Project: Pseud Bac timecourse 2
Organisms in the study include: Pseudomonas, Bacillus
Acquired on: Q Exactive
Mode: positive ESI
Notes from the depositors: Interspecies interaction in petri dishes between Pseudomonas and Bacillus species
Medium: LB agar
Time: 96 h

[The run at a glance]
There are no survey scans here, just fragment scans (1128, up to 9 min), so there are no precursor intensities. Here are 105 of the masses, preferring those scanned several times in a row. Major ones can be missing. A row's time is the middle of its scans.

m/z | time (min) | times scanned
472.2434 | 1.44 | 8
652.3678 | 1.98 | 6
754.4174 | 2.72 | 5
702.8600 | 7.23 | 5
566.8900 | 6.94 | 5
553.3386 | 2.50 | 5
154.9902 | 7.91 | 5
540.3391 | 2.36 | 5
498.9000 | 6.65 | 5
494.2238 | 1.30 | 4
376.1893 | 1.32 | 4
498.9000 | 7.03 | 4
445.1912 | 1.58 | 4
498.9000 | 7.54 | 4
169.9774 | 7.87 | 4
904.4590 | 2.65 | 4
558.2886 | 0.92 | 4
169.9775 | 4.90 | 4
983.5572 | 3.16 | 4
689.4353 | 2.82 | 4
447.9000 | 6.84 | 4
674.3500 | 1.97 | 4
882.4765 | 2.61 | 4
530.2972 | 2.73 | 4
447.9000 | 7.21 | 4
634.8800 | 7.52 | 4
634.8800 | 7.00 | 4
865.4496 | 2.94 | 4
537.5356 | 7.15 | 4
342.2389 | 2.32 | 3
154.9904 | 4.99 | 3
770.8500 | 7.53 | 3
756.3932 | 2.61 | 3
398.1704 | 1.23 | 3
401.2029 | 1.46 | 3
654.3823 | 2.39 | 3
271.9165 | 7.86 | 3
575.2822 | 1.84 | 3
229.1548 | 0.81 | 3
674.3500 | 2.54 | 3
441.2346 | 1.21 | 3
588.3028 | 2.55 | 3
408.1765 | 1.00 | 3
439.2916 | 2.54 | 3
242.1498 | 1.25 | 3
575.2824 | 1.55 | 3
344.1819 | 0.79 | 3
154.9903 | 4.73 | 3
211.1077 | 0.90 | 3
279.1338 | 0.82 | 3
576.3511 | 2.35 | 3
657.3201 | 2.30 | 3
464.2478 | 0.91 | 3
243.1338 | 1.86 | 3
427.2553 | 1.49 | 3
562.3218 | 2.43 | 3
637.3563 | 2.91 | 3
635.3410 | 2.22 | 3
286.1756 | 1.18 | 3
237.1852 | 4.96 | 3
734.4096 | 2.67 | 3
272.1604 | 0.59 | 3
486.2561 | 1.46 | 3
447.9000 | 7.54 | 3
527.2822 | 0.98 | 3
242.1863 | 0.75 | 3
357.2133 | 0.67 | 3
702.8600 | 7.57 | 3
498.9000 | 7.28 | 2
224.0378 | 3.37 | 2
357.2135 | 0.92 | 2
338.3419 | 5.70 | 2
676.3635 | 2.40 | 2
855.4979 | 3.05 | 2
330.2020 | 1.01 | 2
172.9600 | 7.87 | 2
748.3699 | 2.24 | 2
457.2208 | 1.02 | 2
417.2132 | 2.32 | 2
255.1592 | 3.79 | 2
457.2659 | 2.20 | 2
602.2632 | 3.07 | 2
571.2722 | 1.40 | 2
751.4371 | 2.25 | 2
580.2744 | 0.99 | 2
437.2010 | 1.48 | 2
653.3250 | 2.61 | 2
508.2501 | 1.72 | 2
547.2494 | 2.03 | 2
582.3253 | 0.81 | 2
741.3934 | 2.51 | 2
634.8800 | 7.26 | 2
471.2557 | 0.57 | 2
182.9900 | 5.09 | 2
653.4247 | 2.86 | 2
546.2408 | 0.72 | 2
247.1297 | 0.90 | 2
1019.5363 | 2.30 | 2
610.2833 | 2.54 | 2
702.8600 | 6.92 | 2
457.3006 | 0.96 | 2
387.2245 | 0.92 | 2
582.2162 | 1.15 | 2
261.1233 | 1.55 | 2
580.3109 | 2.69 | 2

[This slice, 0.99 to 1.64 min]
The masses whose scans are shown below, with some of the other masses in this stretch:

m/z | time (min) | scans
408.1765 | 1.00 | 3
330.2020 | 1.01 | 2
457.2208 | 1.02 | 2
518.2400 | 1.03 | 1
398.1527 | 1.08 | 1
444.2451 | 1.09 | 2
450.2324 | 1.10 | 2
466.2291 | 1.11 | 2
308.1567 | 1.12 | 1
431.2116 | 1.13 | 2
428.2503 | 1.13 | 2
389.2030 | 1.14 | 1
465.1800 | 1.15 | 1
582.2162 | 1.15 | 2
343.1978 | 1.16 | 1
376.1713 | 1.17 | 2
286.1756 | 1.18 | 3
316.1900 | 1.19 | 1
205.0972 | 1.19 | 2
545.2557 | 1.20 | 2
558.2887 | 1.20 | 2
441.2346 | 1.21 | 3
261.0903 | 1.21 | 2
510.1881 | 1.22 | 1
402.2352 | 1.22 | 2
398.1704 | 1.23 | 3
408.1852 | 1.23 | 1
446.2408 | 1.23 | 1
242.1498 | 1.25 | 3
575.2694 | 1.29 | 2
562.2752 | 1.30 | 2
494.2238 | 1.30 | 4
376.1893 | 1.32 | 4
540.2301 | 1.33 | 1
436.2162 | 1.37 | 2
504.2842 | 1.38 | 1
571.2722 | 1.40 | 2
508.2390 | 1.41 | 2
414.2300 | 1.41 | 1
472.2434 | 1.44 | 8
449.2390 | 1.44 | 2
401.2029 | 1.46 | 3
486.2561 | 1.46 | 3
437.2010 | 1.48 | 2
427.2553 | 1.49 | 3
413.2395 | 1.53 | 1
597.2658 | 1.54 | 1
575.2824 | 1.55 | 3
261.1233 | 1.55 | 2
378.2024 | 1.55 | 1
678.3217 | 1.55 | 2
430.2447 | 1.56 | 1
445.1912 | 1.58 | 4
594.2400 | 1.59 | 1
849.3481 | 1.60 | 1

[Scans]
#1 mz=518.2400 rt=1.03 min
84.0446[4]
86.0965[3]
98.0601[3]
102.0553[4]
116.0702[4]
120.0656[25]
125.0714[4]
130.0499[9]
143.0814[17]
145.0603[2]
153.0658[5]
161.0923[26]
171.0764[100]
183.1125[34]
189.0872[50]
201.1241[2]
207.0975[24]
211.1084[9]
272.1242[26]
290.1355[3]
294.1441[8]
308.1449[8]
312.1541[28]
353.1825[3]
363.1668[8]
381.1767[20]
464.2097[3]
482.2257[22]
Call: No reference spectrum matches. No formula scored well. By mass alone: 171.0764 C7H11N2O3+, 161.0923 C6H13N2O3+, 143.0814 C6H11N2O2+, 130.0499 C5H8NO3+, 120.0656 C4H10NO3+.

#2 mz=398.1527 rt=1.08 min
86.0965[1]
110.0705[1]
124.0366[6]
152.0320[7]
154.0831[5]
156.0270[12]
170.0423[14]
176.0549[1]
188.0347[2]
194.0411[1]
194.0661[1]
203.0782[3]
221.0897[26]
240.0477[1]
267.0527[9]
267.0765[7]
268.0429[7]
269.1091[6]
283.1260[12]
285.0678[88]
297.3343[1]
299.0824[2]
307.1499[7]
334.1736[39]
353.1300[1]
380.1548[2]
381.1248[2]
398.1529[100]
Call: The ion is C15H25N3NaO8+. Another ion of the same compound would help confirm this.

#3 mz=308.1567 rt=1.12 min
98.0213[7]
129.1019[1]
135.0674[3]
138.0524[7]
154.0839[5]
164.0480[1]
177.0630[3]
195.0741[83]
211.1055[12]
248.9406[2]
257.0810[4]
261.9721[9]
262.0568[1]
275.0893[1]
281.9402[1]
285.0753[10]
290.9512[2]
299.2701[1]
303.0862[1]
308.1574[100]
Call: Ion C13H23N3NaO4+, likely [M+Na]+ of C13H23N3O4; structure open.

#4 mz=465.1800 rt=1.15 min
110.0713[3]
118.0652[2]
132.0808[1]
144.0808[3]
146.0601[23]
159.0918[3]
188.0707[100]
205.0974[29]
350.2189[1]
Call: Best ion formula, uncertain: C21H29N4O6S+.
Possible structures for C21H28N4O6S [M+H]+ (probability):
  CSCCC(NC(=O)C(N)CCC(=O)O)C(=O)NC(Cc1c[nH]c2ccccc12)C(=O)O: 0.15
  CSCCC(N)C(=O)NC(CCC(=O)O)C(=O)NC(Cc1c[nH]c2ccccc12)C(=O)O: 0.10
  other: 0.75

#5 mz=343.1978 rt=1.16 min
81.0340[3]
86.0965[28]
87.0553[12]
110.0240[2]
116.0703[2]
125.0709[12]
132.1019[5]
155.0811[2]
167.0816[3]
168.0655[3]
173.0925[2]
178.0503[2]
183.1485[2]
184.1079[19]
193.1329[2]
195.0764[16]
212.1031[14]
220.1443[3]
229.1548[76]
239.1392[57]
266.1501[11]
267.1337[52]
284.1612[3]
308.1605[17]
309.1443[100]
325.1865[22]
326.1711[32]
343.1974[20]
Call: Best ion formula, uncertain: C15H27N4O5+.

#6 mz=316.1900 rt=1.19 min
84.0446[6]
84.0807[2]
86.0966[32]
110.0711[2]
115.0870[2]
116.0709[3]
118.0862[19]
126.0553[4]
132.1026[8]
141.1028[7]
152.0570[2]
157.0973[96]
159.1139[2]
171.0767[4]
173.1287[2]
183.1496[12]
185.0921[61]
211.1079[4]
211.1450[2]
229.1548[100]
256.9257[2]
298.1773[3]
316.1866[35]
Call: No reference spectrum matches. No formula scored well. By mass alone: 141.1028 C7H13N2O+, 132.1026 C6H14NO2+, 118.0862 C5H12NO2+, 86.0966 C5H12N+, 84.0446 C4H6NO+. Possible markers: 86.0966 (leucine or isoleucine immonium).

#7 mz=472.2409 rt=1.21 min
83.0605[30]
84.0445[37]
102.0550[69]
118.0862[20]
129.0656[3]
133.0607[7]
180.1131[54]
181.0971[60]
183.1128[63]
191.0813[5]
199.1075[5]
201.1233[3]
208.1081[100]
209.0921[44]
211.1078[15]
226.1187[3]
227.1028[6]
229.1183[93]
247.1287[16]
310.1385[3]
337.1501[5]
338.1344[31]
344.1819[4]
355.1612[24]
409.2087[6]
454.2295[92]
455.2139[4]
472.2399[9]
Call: Ion C20H34N5O8+, likely [M+H]+ of C20H33N5O8; structure open.
Possible structures for C20H33N5O8 [M+H]+ (probability):
  CC(C)C(NC(=O)C(CCC(=O)O)NC(=O)C1CCCN1C(=O)C(N)CCC(N)=O)C(=O)O (in silico): 0.13
  CC(C)C(NC(=O)C(CCC(=O)O)NC(=O)C(CCC(N)=O)NC(=O)C1CCCN1)C(=O)O (in silico): 0.03
  other: 0.84

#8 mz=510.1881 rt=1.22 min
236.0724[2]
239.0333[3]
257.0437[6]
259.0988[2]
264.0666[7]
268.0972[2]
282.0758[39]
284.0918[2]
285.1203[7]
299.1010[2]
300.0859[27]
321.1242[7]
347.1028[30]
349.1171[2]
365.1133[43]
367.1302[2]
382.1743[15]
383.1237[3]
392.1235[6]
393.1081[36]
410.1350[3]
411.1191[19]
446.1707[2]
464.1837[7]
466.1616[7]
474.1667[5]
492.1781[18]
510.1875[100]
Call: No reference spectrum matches. Formula candidates: C26H28N3O8+ 0.32. Mass differences fit H2O to 492.1781, 2 H2O to 474.1667, CH2O2 to 464.1837.

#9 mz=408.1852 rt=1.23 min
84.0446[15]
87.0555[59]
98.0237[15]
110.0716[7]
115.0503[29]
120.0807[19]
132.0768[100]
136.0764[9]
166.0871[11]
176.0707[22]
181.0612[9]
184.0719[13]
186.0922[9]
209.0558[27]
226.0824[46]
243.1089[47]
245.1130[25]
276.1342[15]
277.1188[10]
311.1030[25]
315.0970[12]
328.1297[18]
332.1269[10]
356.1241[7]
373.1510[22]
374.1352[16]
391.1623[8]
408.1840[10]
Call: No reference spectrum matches. Formula candidates: C20H31N3O2PS+ 0.11. By mass alone: 120.0807 C8H10N+, 115.0503 C4H7N2O2+, 98.0237 C4H4NO2+, 87.0555 C3H7N2O+, 84.0446 C4H6NO+. Possible markers: 120.0807 (phenylalanine immonium), 84.0446 (glutamate or glutamine fragment).

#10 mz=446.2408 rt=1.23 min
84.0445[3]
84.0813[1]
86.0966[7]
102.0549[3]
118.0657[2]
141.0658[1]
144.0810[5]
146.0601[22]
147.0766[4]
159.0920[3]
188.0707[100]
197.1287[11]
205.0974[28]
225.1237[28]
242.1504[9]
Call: Ion C22H32N5O5+, likely [M+H]+ of C22H31N5O5; structure open.
Possible structures for C22H31N5O5 [M+H]+ (probability):
  CC(C)CC(NC(=O)C(N)CCC(N)=O)C(=O)NC(Cc1c[nH]c2ccccc12)C(=O)O: 0.25
  CCC(C)C(NC(=O)C(N)CCC(N)=O)C(=O)NC(Cc1c[nH]c2ccccc12)C(=O)O: 0.06
  CC(C)CC(N)C(=O)NC(CCC(N)=O)C(=O)NC(Cc1c[nH]c2ccccc12)C(=O)O: 0.05
  other: 0.64

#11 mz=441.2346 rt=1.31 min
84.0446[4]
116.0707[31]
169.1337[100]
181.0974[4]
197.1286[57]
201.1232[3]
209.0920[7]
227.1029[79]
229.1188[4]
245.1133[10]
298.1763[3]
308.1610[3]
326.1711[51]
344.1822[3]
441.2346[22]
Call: Ion C20H33N4O7+, likely [M+H]+ of C20H32N4O7; structure open. Likely class: Polypeptides.
Possible structures for C20H32N4O7 [M+H]+ (probability):
  CC(C)C(NC(=O)C1CCCN1)C(=O)NC(CCC(=O)O)C(=O)N1CCCC1C(=O)O (in silico): 0.22
  other: 0.78

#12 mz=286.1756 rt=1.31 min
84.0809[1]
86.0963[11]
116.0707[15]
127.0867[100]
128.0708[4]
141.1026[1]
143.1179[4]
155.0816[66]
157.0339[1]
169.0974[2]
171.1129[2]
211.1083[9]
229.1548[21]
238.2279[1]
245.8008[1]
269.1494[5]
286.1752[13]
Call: Elutes with scan 3, and together they fit one molecule, C13H23N3O4, as [M+Na]+ there and [M+H]+ here. So this ion is probably C13H24N3O4+.
Possible structures for C13H23N3O4 [M+H]+ (probability):
  Gly-Pro-Ile, CCC(C)C(NC(=O)C1CCCN1C(=O)CN)C(=O)O: 0.20
  Gly-Pro-Leu, CC(C)CC(NC(=O)C1CCCN1C(=O)CN)C(=O)O: 0.17
  other: 0.63

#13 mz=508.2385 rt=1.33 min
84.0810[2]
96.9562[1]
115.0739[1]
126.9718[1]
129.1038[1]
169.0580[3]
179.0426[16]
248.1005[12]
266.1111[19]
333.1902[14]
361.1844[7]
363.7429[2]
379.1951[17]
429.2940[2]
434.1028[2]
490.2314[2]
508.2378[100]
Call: Ion C21H35N5NaO8+, likely [M+Na]+ of C21H35N5O8; structure open. Likely class: Polypeptides.
Possible structures for C21H35N5O8 [M+Na]+ (probability):
  CCC(C)C(NC(=O)C(CCC(N)=O)NC(=O)C1CCCN1)C(=O)NC(CCC(=O)O)C(=O)O (in silico): 0.12
  CC(C)CC(NC(=O)C(CCC(N)=O)NC(=O)C1CCCN1)C(=O)NC(CCC(=O)O)C(=O)O (in silico): 0.04
  other: 0.84

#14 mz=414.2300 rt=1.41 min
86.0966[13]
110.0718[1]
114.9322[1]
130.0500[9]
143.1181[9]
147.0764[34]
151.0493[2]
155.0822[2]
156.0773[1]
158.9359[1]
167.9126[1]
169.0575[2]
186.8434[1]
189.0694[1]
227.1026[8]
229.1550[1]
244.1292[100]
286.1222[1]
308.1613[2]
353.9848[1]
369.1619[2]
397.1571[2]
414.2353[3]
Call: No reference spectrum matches. No formula scored well. By mass alone: 147.0764 C5H11N2O3+, 143.1181 C7H15N2O+, 130.0500 C5H8NO3+, 86.0966 C5H12N+.

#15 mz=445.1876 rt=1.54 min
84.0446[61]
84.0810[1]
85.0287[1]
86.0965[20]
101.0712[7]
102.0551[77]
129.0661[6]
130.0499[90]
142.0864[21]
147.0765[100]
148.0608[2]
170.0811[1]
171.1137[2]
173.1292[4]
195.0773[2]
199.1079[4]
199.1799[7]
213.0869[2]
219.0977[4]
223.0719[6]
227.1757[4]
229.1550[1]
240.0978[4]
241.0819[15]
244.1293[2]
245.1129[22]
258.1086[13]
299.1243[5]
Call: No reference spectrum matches. No formula scored well. By mass alone: 147.0765 C5H11N2O3+, 142.0864 C7H12NO2+, 130.0499 C5H8NO3+, 102.0551 C4H8NO2+, 84.0446 C4H6NO+. Possible markers: 84.0446 (glutamate or glutamine fragment).

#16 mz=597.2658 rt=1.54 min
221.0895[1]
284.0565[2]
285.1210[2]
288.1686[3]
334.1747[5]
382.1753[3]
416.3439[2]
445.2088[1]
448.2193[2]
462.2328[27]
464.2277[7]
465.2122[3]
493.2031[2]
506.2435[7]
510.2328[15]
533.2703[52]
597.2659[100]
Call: Best ion formula, uncertain: C27H38N6NaO8+. A better scan would help confirm this.

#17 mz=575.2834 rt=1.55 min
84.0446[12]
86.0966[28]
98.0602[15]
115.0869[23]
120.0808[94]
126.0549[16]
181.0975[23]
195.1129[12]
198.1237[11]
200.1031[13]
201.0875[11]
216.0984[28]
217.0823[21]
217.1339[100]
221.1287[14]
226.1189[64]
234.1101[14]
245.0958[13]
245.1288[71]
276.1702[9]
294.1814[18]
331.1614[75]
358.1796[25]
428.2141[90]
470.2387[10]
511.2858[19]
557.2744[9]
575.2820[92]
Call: [M+H]+ of C27H38N6O8; probably NC(=O)CCC(NC(=O)C1CCCN1C(=O)C1CCCN1C(=O)C(N)Cc1ccccc1)C(=O)NC(CO)C(=O)O or a near isomer. Likely class: Polypeptides.

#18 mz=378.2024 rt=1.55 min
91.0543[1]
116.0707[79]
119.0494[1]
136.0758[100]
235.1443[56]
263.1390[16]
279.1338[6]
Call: Ion C19H28N3O5+, likely [M+H]+ of C19H27N3O5; structure open. Likely class: Carboxylic acids and derivatives.
Possible structures for C19H27N3O5 [M+H]+ (probability):
  Val-Tyr-Pro, CC(C)C(N)C(=O)NC(Cc1ccc(O)cc1)C(=O)N1CCCC1C(=O)O: 0.27
  Tyr-Val-Pro, CC(C)C(NC(=O)C(N)Cc1ccc(O)cc1)C(=O)N1CCCC1C(=O)O: 0.20
  other: 0.53

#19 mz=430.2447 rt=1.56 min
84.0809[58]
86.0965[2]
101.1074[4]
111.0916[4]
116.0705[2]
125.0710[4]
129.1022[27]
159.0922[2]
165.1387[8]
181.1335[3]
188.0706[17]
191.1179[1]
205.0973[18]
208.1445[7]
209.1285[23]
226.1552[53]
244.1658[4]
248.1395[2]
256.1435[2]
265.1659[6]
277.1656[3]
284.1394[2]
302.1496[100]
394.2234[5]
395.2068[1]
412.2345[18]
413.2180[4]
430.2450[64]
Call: [M+H]+ of C22H31N5O4; probably NCCCCC(N)C(=O)N1CCCC1C(=O)NC(Cc1c[nH]c2ccccc12)C(=O)O or a near isomer. Likely class: Carboxylic acids and derivatives.

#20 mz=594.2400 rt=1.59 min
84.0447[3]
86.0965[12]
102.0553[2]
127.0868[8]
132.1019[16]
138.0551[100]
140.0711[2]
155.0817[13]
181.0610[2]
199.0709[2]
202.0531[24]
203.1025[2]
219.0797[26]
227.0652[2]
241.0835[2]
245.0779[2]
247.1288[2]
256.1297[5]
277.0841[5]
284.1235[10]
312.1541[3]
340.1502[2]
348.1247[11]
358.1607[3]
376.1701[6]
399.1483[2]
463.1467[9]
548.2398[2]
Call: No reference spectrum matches. No formula scored well. By mass alone: 155.0817 C7H11N2O2+, 138.0551 C7H8NO2+, 132.1019 C6H14NO2+, 127.0868 C6H11N2O+, 86.0965 C5H12N+.

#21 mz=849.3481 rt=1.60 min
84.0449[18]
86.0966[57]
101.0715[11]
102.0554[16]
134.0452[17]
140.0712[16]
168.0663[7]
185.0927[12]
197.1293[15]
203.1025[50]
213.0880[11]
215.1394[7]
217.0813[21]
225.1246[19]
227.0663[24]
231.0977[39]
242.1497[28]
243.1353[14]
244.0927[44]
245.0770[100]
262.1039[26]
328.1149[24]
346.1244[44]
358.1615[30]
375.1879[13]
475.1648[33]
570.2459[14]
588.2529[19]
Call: Ion C33H53N8O18+, likely [M+H]+ of C33H52N8O18; structure open.

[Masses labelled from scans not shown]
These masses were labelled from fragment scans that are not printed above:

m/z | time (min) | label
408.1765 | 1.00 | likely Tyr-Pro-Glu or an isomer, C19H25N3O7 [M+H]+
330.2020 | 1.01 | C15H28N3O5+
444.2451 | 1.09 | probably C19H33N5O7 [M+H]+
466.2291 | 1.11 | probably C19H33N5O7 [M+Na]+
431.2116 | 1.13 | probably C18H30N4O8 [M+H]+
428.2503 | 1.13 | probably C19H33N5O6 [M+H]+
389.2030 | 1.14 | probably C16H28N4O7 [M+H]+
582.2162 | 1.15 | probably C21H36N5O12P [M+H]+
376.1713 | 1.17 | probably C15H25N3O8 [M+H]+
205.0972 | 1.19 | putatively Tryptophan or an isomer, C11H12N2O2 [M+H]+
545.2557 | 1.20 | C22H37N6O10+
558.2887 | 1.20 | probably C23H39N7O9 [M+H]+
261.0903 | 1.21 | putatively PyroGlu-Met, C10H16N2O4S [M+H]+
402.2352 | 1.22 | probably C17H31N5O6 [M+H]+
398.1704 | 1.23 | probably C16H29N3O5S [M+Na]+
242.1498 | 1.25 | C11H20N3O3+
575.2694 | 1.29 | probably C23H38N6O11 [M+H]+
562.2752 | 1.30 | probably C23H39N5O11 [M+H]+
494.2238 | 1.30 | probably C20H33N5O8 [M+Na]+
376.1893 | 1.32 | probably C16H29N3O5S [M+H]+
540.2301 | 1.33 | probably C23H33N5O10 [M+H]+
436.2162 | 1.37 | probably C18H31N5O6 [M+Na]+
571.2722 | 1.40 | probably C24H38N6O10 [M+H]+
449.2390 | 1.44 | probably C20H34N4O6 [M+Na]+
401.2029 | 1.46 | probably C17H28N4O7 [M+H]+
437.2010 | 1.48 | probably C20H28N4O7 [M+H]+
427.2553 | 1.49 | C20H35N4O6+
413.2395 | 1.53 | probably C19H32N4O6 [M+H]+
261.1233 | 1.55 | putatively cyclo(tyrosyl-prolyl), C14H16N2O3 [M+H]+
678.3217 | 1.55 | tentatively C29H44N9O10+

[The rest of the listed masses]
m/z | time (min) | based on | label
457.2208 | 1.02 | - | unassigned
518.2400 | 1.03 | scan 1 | unassigned
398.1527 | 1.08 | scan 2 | probably C15H25N3NaO8+
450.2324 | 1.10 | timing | probably [M+Na]+ of the molecule that gives 428.2503 (C19H33N5O6)
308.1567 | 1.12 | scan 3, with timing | probably [M+Na]+ of the molecule that gives 286.1756 (C13H23N3O4)
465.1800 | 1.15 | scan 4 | tentatively C21H29N4O6S+
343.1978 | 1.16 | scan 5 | tentatively C15H27N4O5+
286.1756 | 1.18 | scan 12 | probably C13H23N3O4 [M+H]+
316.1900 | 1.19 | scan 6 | unassigned
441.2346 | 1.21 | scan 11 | probably C20H32N4O7 [M+H]+
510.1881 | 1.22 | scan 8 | unassigned
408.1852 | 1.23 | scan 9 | unassigned
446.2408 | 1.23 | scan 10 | probably C22H31N5O5 [M+H]+
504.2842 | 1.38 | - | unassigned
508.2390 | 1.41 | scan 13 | probably C21H35N5O8 [M+Na]+
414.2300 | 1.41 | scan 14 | unassigned
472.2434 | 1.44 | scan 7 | probably C20H33N5O8 [M+H]+
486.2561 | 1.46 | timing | probably [M+H]+ of the molecule that gives 508.2390 (C21H35N5O8)
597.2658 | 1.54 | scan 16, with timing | probably [M+Na]+ of the molecule that gives 575.2824 (C27H38N6O8)
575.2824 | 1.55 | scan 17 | likely NC(=O)CCC(NC(=O)C1CCCN1C(=O)C1CCCN1C(=O)C(N)Cc1ccccc1)C(=O)NC(CO)C(=O)O or an isomer, C27H38N6O8 [M+H]+
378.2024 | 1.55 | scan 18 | probably C19H27N3O5 [M+H]+
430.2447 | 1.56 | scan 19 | likely NCCCCC(N)C(=O)N1CCCC1C(=O)NC(Cc1c[nH]c2ccccc12)C(=O)O or an isomer, C22H31N5O4 [M+H]+
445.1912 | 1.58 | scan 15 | unassigned
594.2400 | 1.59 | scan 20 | unassigned
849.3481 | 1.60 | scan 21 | probably C33H52N8O18 [M+H]+

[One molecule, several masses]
- At 1.13 min, 2 masses probably come from one molecule, C19H33N5O6: 428.2503 [M+H]+ and 450.2324 [M+Na]+.
- At 1.18 min, 2 masses probably come from one molecule, C13H23N3O4: 286.1756 [M+H]+ and 308.1567 [M+Na]+.
- At 1.41 min, 2 masses probably come from one molecule, C21H35N5O8: 508.2390 [M+Na]+ and 486.2561 [M+H]+.
- At 1.55 min, 2 masses probably come from one molecule, likely NC(=O)CCC(NC(=O)C1CCCN1C(=O)C1CCCN1C(=O)C(N)Cc1ccccc1)C(=O)NC(CO)C(=O)O or an isomer (C27H38N6O8): 575.2824 [M+H]+ and 597.2658 [M+Na]+.